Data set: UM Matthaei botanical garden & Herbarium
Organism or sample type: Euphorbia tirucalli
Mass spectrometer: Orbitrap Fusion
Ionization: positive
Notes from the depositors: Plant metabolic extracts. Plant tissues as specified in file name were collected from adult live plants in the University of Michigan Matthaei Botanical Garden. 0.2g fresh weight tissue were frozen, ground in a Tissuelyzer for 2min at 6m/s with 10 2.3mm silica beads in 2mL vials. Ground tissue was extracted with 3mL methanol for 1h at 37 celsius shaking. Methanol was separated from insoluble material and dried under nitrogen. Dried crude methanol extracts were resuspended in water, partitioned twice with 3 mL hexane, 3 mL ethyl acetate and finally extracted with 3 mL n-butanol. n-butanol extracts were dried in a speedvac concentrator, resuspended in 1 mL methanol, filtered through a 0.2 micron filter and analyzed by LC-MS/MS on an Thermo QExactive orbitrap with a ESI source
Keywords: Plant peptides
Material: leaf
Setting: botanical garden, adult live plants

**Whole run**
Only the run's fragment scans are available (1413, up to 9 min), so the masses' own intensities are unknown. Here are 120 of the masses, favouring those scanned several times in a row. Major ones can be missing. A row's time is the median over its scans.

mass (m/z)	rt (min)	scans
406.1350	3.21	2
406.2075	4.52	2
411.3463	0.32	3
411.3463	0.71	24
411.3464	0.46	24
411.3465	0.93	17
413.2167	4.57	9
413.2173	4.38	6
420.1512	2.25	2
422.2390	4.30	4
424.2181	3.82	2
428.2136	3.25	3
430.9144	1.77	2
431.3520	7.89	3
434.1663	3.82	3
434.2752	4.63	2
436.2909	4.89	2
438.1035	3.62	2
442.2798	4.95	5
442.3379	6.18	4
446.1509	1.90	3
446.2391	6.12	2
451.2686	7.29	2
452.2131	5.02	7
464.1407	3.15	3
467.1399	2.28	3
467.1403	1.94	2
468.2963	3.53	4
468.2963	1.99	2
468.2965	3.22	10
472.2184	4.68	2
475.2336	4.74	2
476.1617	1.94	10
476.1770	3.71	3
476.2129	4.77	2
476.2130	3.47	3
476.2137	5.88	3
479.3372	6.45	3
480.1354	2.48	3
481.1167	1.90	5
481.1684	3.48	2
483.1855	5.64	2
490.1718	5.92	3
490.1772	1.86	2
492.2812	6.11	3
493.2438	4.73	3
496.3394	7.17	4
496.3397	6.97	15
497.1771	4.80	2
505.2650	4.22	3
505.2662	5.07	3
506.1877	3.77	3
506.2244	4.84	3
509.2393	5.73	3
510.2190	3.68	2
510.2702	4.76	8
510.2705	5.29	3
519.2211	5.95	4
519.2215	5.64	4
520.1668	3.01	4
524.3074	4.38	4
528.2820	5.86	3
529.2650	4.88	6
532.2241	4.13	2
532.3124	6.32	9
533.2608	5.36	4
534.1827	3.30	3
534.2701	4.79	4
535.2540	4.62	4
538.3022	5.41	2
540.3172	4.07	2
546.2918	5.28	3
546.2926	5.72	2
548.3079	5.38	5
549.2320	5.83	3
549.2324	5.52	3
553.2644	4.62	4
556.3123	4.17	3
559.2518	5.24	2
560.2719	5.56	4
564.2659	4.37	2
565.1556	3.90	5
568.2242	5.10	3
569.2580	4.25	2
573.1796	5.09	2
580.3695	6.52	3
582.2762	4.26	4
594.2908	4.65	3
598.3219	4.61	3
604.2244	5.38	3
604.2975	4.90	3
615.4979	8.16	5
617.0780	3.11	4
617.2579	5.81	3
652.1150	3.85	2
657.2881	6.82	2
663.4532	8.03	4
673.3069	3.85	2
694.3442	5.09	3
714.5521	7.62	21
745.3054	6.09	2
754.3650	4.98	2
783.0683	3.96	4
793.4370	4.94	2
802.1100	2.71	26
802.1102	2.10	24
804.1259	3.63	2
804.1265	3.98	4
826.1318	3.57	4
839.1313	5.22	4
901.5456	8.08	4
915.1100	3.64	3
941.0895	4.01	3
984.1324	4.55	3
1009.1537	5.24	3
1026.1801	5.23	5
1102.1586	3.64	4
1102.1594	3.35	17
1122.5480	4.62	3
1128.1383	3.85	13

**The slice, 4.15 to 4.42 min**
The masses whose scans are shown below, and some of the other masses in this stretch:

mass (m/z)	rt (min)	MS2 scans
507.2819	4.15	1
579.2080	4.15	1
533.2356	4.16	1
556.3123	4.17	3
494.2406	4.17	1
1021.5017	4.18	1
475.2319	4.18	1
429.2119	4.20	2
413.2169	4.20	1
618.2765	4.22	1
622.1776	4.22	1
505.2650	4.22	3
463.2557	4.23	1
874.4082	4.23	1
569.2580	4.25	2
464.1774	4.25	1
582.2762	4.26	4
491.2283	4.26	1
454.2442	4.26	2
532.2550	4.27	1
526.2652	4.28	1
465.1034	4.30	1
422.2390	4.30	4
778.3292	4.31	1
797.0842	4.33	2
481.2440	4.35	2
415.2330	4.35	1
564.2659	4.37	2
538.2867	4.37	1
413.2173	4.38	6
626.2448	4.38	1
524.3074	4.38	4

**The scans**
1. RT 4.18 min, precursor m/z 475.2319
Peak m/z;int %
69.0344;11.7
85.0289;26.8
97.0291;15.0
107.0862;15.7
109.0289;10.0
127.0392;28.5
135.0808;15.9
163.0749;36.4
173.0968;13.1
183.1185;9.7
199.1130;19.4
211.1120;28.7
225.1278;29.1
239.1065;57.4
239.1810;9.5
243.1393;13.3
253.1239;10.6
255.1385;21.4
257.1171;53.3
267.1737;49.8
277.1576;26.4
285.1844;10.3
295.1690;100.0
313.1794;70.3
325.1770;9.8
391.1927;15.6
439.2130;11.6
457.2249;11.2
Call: Ion formula probably C26H35O8+. Estimated probability 0.76.
Assigned peaks: 69.0344 = C4H5O+; 85.0289 = C4H5O2+; 97.0291 = C5H5O2+; 107.0862 = C8H11+; 109.0289 = C6H5O2+; 135.0808 = C9H11O+; 163.0749 = C10H11O2+; 173.0968 = C12H13O+; 199.1130 = C14H15O+; 211.1120 = C15H15O+; 225.1278 = C16H17O+; 239.1065 = C16H15O2+; 239.1810 = C18H23+; 243.1393 = C16H19O2+; 253.1239 = C17H17O2+; 255.1385 = C17H19O2+; 257.1171 = C16H17O3+; 267.1737 = C19H23O+; 285.1844 = C19H25O2+; 295.1690 = C20H23O2+; 313.1794 = C20H25O3+; 391.1927 = C25H27O4+; 439.2130 = C26H31O6+; 457.2249 = C26H33O7+

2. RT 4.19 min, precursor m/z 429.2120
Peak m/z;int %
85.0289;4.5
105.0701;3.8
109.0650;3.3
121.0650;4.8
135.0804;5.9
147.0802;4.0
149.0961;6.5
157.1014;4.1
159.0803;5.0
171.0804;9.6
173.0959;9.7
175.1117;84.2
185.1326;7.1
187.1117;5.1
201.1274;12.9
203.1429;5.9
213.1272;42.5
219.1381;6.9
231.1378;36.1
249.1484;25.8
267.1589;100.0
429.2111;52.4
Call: Likely formula C21H32O9 ([M+H]+, ion C21H33O9+). Estimated probability 0.97.
Assigned peaks: 85.0289 = C4H5O2+; 121.0650 = C8H9O+; 135.0804 = C9H11O+; 147.0802 = C10H11O+; 149.0961 = C10H13O+; 157.1014 = C12H13+; 159.0803 = C11H11O+; 171.0804 = C12H11O+; 173.0959 = C12H13O+; 175.1117 = C12H15O+; 185.1326 = C14H17+; 187.1117 = C13H15O+; 201.1274 = C14H17O+; 203.1429 = C14H19O+; 213.1272 = C15H17O+; 219.1381 = C14H19O2+; 231.1378 = C15H19O2+; 249.1484 = C15H21O3+; 267.1589 = C15H23O4+; 429.2111 = C21H33O9+ precursor

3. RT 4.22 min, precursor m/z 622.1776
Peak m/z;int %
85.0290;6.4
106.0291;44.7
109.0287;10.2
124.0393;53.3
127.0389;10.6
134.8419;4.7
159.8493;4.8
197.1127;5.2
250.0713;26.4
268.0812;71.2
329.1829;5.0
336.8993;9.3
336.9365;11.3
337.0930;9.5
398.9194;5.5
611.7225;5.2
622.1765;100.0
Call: The ion is C28H32NO15+. This scan alone may not settle the call. Estimated probability 0.93.
Assigned peaks: 85.0290 = C4H5O2+; 109.0287 = C6H5O2+; 250.0713 = C12H12NO5+; 268.0812 = C12H14NO6+; 337.0930 = C16H17O8+; 622.1765 = C28H32NO15+ precursor

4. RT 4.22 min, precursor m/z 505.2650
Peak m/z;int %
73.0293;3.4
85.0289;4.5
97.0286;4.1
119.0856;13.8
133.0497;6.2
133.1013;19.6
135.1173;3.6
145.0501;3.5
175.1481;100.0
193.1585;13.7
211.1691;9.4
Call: The ion is C24H41O11+. Estimated probability 0.98.
Assigned peaks: 85.0289 = C4H5O2+; 97.0286 = C5H5O2+; 119.0856 = C9H11+; 133.0497 = C5H9O4+; 133.1013 = C10H13+; 175.1481 = C13H19+; 193.1585 = C13H21O+; 211.1691 = C13H23O2+

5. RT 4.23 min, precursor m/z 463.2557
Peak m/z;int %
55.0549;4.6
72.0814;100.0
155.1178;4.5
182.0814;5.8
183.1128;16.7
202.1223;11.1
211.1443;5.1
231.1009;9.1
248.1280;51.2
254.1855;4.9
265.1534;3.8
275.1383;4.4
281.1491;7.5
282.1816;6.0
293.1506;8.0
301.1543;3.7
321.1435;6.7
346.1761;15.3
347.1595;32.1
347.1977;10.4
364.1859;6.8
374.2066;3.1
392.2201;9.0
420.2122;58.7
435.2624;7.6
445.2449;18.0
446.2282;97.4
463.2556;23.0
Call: Likely formula C23H34N4O6 ([M+H]+, ion C23H35N4O6+). Estimated probability 0.85.
Assigned peaks: 55.0549 = C4H7+; 72.0814 = C4H10N+; 155.1178 = C8H15N2O+; 182.0814 = C9H12NO3+; 183.1128 = C9H15N2O2+; 202.1223 = C13H16NO+; 211.1443 = C11H19N2O2+; 248.1280 = C14H18NO3+; 281.1491 = C14H21N2O4+; 282.1816 = C14H24N3O3+; 293.1506 = C15H21N2O4+; 346.1761 = C18H24N3O4+; 347.1595 = C18H23N2O5+; 347.1977 = C19H27N2O4+; 364.1859 = C18H26N3O5+; 392.2201 = C20H30N3O5+; 420.2122 = C21H30N3O6+; 435.2624 = C22H35N4O5+; 445.2449 = C23H33N4O5+; 446.2282 = C23H32N3O6+; 463.2556 = C23H35N4O6+ precursor

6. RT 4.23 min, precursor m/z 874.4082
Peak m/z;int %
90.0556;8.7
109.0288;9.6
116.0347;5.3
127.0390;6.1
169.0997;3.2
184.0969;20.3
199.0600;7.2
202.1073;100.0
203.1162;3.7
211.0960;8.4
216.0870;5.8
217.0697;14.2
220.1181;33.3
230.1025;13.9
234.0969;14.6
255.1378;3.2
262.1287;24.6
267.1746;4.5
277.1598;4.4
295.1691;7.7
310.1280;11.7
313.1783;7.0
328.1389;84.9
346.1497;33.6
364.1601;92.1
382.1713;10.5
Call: Ion formula probably C41H64NO19+. Estimated probability 0.60.
Assigned peaks: 109.0288 = C6H5O2+; 184.0969 = C9H14NO3+; 199.0600 = C9H11O5+; 202.1073 = C9H16NO4+; 216.0870 = C9H14NO5+; 220.1181 = C9H18NO5+; 230.1025 = C10H16NO5+; 234.0969 = C9H16NO6+; 262.1287 = C11H20NO6+; 267.1746 = C19H23O+; 277.1598 = C20H21O+; 295.1691 = C20H23O2+; 310.1280 = C15H20NO6+; 328.1389 = C15H22NO7+; 346.1497 = C15H24NO8+; 364.1601 = C15H26NO9+; 382.1713 = C15H28NO10+

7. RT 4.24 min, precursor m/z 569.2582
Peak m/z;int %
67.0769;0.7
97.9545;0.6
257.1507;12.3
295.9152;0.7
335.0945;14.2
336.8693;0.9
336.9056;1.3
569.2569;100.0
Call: Ion formula probably C26H42NaO12+. Estimated probability 0.80.
Assigned peaks: 257.1507 = C15H22NaO2+; 335.0945 = C11H20NaO10+; 569.2569 = C26H42NaO12+ precursor

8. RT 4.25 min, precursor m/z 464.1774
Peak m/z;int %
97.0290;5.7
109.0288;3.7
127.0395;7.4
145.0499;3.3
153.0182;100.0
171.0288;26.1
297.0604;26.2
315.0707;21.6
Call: Likely formula C19H26O12 ([M+NH4]+, ion C19H30NO12+). Estimated probability 0.95.
Assigned peaks: 97.0290 = C5H5O2+; 153.0182 = C7H5O4+; 171.0288 = C7H7O5+; 315.0707 = C13H15O9+

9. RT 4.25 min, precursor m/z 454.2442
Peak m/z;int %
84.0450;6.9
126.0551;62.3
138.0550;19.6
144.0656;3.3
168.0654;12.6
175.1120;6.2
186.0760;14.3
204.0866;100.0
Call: The ion is C23H36NO8+. Estimated probability 0.99.
Assigned peaks: 84.0450 = C4H6NO+; 126.0551 = C6H8NO2+; 138.0550 = C7H8NO2+; 168.0654 = C8H10NO3+; 175.1120 = C12H15O+; 186.0760 = C8H12NO4+; 204.0866 = C8H14NO5+

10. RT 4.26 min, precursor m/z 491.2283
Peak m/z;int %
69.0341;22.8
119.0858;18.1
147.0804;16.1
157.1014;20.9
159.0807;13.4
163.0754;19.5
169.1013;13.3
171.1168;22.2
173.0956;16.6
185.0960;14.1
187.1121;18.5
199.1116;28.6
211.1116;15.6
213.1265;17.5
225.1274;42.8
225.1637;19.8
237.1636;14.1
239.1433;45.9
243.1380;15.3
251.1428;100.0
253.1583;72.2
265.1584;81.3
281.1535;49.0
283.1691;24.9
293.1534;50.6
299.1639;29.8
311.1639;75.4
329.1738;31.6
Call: Likely formula C26H34O9 ([M+H]+, ion C26H35O9+). Estimated probability 0.70.
Assigned peaks: 69.0341 = C4H5O+; 119.0858 = C9H11+; 147.0804 = C10H11O+; 157.1014 = C12H13+; 159.0807 = C11H11O+; 163.0754 = C10H11O2+; 169.1013 = C13H13+; 171.1168 = C13H15+; 173.0956 = C12H13O+; 185.0960 = C13H13O+; 187.1121 = C13H15O+; 199.1116 = C14H15O+; 211.1116 = C15H15O+; 225.1274 = C16H17O+; 225.1637 = C17H21+; 237.1636 = C18H21+; 239.1433 = C17H19O+; 243.1380 = C16H19O2+; 251.1428 = C18H19O+; 253.1583 = C18H21O+; 265.1584 = C19H21O+; 281.1535 = C19H21O2+; 283.1691 = C19H23O2+; 293.1534 = C20H21O2+; 299.1639 = C19H23O3+; 311.1639 = C20H23O3+
Candidates for C26H34O9 [M+H]+, with the chance of each: CC(=O)OCC1=CC2C3C(C)(C)C3(OC(C)=O)C(OC(C)=O)C(C)C2(O)C2C=C(C)C(=O)C2(O)C1, p=0.17; something else, p=0.83

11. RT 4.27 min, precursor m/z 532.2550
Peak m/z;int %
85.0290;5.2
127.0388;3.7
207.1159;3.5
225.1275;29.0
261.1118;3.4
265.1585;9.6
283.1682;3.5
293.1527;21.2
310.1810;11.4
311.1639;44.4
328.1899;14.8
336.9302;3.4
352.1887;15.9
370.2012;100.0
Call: Likely formula C28H37NO9 ([M+H]+, ion C28H38NO9+). Estimated probability 0.72.
Assigned peaks: 85.0290 = C4H5O2+; 225.1275 = C16H17O+; 265.1585 = C19H21O+; 310.1810 = C20H24NO2+; 311.1639 = C20H23O3+; 328.1899 = C17H28O6+•; 352.1887 = C19H28O6+•; 370.2012 = C22H28NO4+

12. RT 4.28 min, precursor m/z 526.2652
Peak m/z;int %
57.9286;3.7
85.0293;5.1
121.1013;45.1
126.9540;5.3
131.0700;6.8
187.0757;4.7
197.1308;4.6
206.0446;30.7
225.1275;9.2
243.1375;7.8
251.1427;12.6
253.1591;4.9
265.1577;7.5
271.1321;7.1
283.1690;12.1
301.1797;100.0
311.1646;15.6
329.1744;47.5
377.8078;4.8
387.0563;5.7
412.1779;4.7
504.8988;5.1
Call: Ion formula probably C26H40NO10+. Estimated probability 0.87.
Assigned peaks: 85.0293 = C4H5O2+; 121.1013 = C9H13+; 131.0700 = C6H11O3+; 187.0757 = C12H11O2+; 206.0446 = C10H8NO4+; 225.1275 = C16H17O+; 243.1375 = C16H19O2+; 251.1427 = C18H19O+; 253.1591 = C18H21O+; 283.1690 = C19H23O2+; 301.1797 = C19H25O3+; 329.1744 = C20H25O4+; 412.1779 = C23H26NO6+

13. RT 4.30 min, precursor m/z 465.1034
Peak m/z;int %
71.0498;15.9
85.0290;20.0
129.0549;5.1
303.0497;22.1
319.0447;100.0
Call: Putatively Myricitrin (C21H20O12, [M+H]+): CC1OC(Oc2c(-c3cc(O)c(O)c(O)c3)oc3cc(O)cc(O)c3c2=O)C(O)C(O)C1O Regioisomers cannot be ruled out by MS2.
Assigned peaks: 71.0498 = C4H7O+; 85.0290 = C4H5O2+; 129.0549 = C6H9O3+; 303.0497 = C15H11O7+; 319.0447 = C15H11O8+

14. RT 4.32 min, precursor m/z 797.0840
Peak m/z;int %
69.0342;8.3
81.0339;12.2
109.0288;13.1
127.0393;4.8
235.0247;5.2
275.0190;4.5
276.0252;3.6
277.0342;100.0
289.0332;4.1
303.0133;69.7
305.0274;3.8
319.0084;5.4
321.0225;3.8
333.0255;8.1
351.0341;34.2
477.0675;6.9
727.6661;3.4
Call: The ion is C35H25O22+. Estimated probability 0.96. Likely class: Tannins.
Assigned peaks: 69.0342 = C4H5O+; 81.0339 = C5H5O+; 109.0288 = C6H5O2+; 235.0247 = C11H7O6+; 275.0190 = C13H7O7+; 277.0342 = C13H9O7+; 333.0255 = C15H9O9+; 351.0341 = C15H11O10+; 477.0675 = C21H17O13+

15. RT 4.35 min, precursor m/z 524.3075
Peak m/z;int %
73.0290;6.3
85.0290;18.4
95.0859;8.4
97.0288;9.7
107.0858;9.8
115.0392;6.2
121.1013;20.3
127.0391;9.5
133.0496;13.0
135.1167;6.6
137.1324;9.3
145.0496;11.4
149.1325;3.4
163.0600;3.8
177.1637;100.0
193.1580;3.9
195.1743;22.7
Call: Likely formula C24H42O11 ([M+NH4]+, ion C24H46NO11+). Estimated probability 0.97.
Assigned peaks: 73.0290 = C3H5O2+; 85.0290 = C4H5O2+; 95.0859 = C7H11+; 97.0288 = C5H5O2+; 107.0858 = C8H11+; 115.0392 = C5H7O3+; 121.1013 = C9H13+; 133.0496 = C5H9O4+; 135.1167 = C10H15+; 137.1324 = C10H17+; 145.0496 = C6H9O4+; 177.1637 = C13H21+; 195.1743 = C13H23O+

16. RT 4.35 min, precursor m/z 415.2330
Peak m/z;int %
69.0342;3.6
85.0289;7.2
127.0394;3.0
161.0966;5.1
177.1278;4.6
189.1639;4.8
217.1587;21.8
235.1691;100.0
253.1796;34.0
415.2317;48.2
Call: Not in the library, but it fragments like icariside B5 (CC1=CC(=O)CC(C)(C)C1(O)CCC(C)OC1OC(CO)C(O)C(O)C1O) offset by +26.0157 = +C2H2. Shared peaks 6, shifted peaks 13. Ion C21H35O8+, neutral C21H34O8. Likely change: C2H2 more (two carbons and a double bond). The formula is firmer than the structure.
Assigned peaks: 69.0342 = C4H5O+; 85.0289 = C4H5O2+; 161.0966 = C11H13O+; 177.1278 = C12H17O+; 189.1639 = C14H21+; 217.1587 = C15H21O+; 235.1691 = C15H23O2+; 253.1796 = C15H25O3+; 415.2317 = C21H35O8+ precursor

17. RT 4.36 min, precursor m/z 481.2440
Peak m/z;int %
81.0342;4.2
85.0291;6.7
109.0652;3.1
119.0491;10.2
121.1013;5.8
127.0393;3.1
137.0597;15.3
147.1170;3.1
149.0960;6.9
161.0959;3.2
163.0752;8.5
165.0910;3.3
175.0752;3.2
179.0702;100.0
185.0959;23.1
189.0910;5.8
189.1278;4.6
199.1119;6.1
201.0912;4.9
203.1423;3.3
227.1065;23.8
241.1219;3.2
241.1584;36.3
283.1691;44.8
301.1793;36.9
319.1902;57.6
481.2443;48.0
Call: Likely formula C25H36O9 ([M+H]+, ion C25H37O9+). Estimated probability 0.84.
Assigned peaks: 81.0342 = C5H5O+; 85.0291 = C4H5O2+; 119.0491 = C8H7O+; 121.1013 = C9H13+; 137.0597 = C8H9O2+; 149.0960 = C10H13O+; 163.0752 = C10H11O2+; 179.0702 = C10H11O3+; 185.0959 = C13H13O+; 189.0910 = C12H13O2+; 189.1278 = C13H17O+; 199.1119 = C14H15O+; 201.0912 = C13H13O2+; 227.1065 = C15H15O2+; 241.1584 = C17H21O+; 283.1691 = C19H23O2+; 301.1793 = C19H25O3+; 319.1902 = C19H27O4+; 481.2443 = C25H37O9+ precursor

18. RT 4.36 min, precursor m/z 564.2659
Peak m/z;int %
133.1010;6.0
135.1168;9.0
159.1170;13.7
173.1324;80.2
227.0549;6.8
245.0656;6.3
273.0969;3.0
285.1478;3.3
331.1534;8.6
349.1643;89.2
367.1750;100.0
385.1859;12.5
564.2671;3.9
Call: Likely formula C25H38O13 ([M+NH4]+, ion C25H42NO13+). Estimated probability 0.92.
Assigned peaks: 133.1010 = C10H13+; 135.1168 = C10H15+; 159.1170 = C12H15+; 173.1324 = C13H17+; 227.0549 = C10H11O6+; 245.0656 = C10H13O7+; 367.1750 = C19H27O7+; 385.1859 = C19H29O8+; 564.2671 = C25H42NO13+ precursor

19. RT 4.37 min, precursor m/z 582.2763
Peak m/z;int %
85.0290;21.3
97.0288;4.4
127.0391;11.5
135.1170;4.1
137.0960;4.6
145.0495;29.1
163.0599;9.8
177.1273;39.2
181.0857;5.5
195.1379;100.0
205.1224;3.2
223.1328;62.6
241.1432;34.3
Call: Likely formula C25H40O14 ([M+NH4]+, ion C25H44NO14+). Estimated probability 0.99.
Assigned peaks: 85.0290 = C4H5O2+; 97.0288 = C5H5O2+; 135.1170 = C10H15+; 137.0960 = C9H13O+; 145.0495 = C6H9O4+; 163.0599 = C6H11O5+; 177.1273 = C12H17O+; 181.0857 = C10H13O3+; 195.1379 = C12H19O2+; 223.1328 = C13H19O3+; 241.1432 = C13H21O4+

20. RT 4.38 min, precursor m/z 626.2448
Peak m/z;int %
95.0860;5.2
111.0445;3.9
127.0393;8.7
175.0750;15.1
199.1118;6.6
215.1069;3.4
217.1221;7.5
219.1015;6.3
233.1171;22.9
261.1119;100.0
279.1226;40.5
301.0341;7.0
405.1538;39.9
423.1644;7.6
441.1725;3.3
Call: Likely formula C29H36O14 ([M+NH4]+, ion C29H40NO14+). Estimated probability 0.96.
Assigned peaks: 95.0860 = C7H11+; 175.0750 = C11H11O2+; 199.1118 = C14H15O+; 217.1221 = C14H17O2+; 219.1015 = C13H15O3+; 233.1171 = C14H17O3+; 261.1119 = C15H17O4+; 279.1226 = C15H19O5+; 301.0341 = C15H9O7+; 405.1538 = C21H25O8+; 423.1644 = C21H27O9+

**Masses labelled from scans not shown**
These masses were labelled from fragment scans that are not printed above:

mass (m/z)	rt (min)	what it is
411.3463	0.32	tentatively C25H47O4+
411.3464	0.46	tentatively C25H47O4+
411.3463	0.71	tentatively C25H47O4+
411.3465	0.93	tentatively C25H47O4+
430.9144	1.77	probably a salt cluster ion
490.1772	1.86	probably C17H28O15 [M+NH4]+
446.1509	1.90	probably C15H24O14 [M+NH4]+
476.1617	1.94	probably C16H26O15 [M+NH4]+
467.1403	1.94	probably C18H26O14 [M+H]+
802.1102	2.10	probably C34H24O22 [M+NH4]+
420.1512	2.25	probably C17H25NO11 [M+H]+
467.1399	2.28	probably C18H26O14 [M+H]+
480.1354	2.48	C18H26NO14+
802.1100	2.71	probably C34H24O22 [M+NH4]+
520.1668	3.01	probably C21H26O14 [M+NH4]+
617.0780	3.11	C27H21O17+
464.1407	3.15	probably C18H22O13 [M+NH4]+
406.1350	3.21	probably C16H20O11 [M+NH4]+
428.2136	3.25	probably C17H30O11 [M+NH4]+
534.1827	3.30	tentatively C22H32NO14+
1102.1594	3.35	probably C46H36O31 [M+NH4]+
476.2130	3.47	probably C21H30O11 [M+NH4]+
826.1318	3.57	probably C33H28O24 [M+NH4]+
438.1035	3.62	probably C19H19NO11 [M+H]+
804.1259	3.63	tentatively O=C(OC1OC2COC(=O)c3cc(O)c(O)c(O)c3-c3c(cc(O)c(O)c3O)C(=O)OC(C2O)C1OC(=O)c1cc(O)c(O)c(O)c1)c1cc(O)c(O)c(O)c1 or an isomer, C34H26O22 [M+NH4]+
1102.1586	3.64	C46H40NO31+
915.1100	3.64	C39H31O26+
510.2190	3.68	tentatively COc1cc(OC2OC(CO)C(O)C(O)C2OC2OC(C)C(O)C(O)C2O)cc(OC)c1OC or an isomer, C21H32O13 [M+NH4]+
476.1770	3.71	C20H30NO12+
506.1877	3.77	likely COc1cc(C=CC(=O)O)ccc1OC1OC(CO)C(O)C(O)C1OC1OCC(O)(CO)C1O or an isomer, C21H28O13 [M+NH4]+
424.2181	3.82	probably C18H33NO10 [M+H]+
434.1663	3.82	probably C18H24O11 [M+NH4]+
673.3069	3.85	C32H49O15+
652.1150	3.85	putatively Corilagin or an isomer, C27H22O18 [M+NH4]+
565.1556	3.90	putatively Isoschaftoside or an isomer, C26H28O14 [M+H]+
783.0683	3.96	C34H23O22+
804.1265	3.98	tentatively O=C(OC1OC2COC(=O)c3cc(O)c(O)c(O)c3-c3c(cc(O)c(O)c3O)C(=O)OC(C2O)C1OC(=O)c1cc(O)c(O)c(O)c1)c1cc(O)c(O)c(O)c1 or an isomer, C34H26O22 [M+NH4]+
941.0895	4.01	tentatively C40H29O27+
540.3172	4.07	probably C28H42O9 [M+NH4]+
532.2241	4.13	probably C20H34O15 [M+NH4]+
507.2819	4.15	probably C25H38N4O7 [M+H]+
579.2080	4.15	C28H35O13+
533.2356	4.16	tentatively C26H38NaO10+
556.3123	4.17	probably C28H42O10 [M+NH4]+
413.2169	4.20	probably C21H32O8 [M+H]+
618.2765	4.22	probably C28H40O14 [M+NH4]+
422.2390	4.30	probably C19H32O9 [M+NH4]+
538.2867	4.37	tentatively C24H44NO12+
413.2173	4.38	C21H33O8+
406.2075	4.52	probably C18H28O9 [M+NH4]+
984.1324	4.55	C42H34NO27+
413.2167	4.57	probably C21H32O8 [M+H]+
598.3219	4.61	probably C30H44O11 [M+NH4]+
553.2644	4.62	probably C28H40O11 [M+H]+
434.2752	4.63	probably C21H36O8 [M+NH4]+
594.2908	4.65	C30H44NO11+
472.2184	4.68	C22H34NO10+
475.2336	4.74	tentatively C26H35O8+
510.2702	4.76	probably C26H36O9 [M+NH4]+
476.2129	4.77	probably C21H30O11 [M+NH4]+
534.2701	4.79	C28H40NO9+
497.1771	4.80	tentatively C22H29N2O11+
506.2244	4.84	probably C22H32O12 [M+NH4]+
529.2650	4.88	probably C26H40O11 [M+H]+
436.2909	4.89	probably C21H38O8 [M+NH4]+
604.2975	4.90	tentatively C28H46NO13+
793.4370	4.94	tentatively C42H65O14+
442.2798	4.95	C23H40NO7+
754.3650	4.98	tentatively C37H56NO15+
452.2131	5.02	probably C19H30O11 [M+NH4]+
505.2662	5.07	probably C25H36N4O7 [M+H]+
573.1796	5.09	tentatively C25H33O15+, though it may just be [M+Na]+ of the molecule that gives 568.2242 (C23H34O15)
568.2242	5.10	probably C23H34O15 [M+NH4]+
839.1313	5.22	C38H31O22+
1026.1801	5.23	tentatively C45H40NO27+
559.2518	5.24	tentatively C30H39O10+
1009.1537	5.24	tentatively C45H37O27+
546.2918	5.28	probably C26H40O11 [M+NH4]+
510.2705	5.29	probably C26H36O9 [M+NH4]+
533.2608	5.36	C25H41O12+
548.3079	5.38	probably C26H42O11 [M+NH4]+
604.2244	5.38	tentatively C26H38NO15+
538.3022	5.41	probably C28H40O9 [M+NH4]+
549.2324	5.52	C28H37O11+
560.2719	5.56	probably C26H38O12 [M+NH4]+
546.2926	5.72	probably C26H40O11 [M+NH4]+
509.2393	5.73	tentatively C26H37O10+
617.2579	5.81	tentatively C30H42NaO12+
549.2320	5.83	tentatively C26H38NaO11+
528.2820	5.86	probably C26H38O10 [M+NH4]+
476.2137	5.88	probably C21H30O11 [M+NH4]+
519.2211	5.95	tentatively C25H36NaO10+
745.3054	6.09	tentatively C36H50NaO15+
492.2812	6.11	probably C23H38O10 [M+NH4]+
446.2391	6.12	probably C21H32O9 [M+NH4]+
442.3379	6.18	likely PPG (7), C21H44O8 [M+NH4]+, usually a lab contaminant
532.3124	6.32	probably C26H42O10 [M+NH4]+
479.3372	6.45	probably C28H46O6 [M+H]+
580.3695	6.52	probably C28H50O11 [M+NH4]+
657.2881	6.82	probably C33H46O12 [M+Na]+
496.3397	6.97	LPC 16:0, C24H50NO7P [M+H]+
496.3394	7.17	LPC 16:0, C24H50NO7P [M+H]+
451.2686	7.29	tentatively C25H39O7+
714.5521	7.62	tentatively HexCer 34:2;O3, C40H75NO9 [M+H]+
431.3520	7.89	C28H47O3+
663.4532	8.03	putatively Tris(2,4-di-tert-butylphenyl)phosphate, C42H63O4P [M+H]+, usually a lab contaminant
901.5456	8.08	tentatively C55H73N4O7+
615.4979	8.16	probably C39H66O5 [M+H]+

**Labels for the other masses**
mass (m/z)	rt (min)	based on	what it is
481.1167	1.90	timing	probably [M+Na]+ of the molecule that gives 476.1617 (C16H26O15)
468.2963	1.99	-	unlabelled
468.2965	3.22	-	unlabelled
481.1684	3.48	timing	probably [M+Na]+ of the molecule that gives 476.2130 (C21H30O11)
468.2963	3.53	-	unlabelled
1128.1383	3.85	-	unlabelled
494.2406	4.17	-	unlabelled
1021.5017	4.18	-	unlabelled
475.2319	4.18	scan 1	tentatively C26H35O8+
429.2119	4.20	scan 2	probably C21H32O9 [M+H]+
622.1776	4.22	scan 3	probably C28H32NO15+
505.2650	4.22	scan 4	C24H41O11+
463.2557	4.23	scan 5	probably C23H34N4O6 [M+H]+
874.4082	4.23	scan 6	tentatively C41H64NO19+
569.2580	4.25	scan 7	tentatively C26H42NaO12+
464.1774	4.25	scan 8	probably C19H26O12 [M+NH4]+
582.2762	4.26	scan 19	probably C25H40O14 [M+NH4]+
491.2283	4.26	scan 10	probably C26H34O9 [M+H]+
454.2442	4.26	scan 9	C23H36NO8+
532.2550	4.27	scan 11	probably C28H37NO9 [M+H]+
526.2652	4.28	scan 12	tentatively C26H40NO10+
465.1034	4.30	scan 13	putatively Myricitrin or an isomer, C21H20O12 [M+H]+
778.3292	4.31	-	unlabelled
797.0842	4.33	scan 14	C35H25O22+
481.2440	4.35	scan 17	probably C25H36O9 [M+H]+
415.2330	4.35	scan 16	C21H35O8+
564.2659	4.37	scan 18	probably C25H38O13 [M+NH4]+
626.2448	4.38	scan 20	probably C29H36O14 [M+NH4]+
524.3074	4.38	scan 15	probably C24H42O11 [M+NH4]+
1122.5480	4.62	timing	probably [2M+NH4]+ of the molecule that gives 553.2644 (C28H40O11)
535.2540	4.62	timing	probably [M+H-H2O]+ of the molecule that gives 553.2644 (C28H40O11)
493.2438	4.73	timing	probably [M+H]+ of the molecule that gives 510.2702 (C26H36O9)
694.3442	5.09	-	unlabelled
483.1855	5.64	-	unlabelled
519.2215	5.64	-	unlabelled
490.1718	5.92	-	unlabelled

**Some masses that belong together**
- At 1.94 min, 2 masses probably come from one molecule, C16H26O15: 476.1617 [M+NH4]+ and 481.1167 [M+Na]+.
- At 3.47 min, 2 masses probably come from one molecule, C21H30O11: 476.2130 [M+NH4]+ and 481.1684 [M+Na]+.
- At 4.62 min, 3 masses probably come from one molecule, C28H40O11: 553.2644 [M+H]+, 535.2540 [M+H-H2O]+ and 1122.5480 [2M+NH4]+.
- At 4.76 min, 2 masses probably come from one molecule, C26H36O9: 510.2702 [M+NH4]+ and 493.2438 [M+H]+.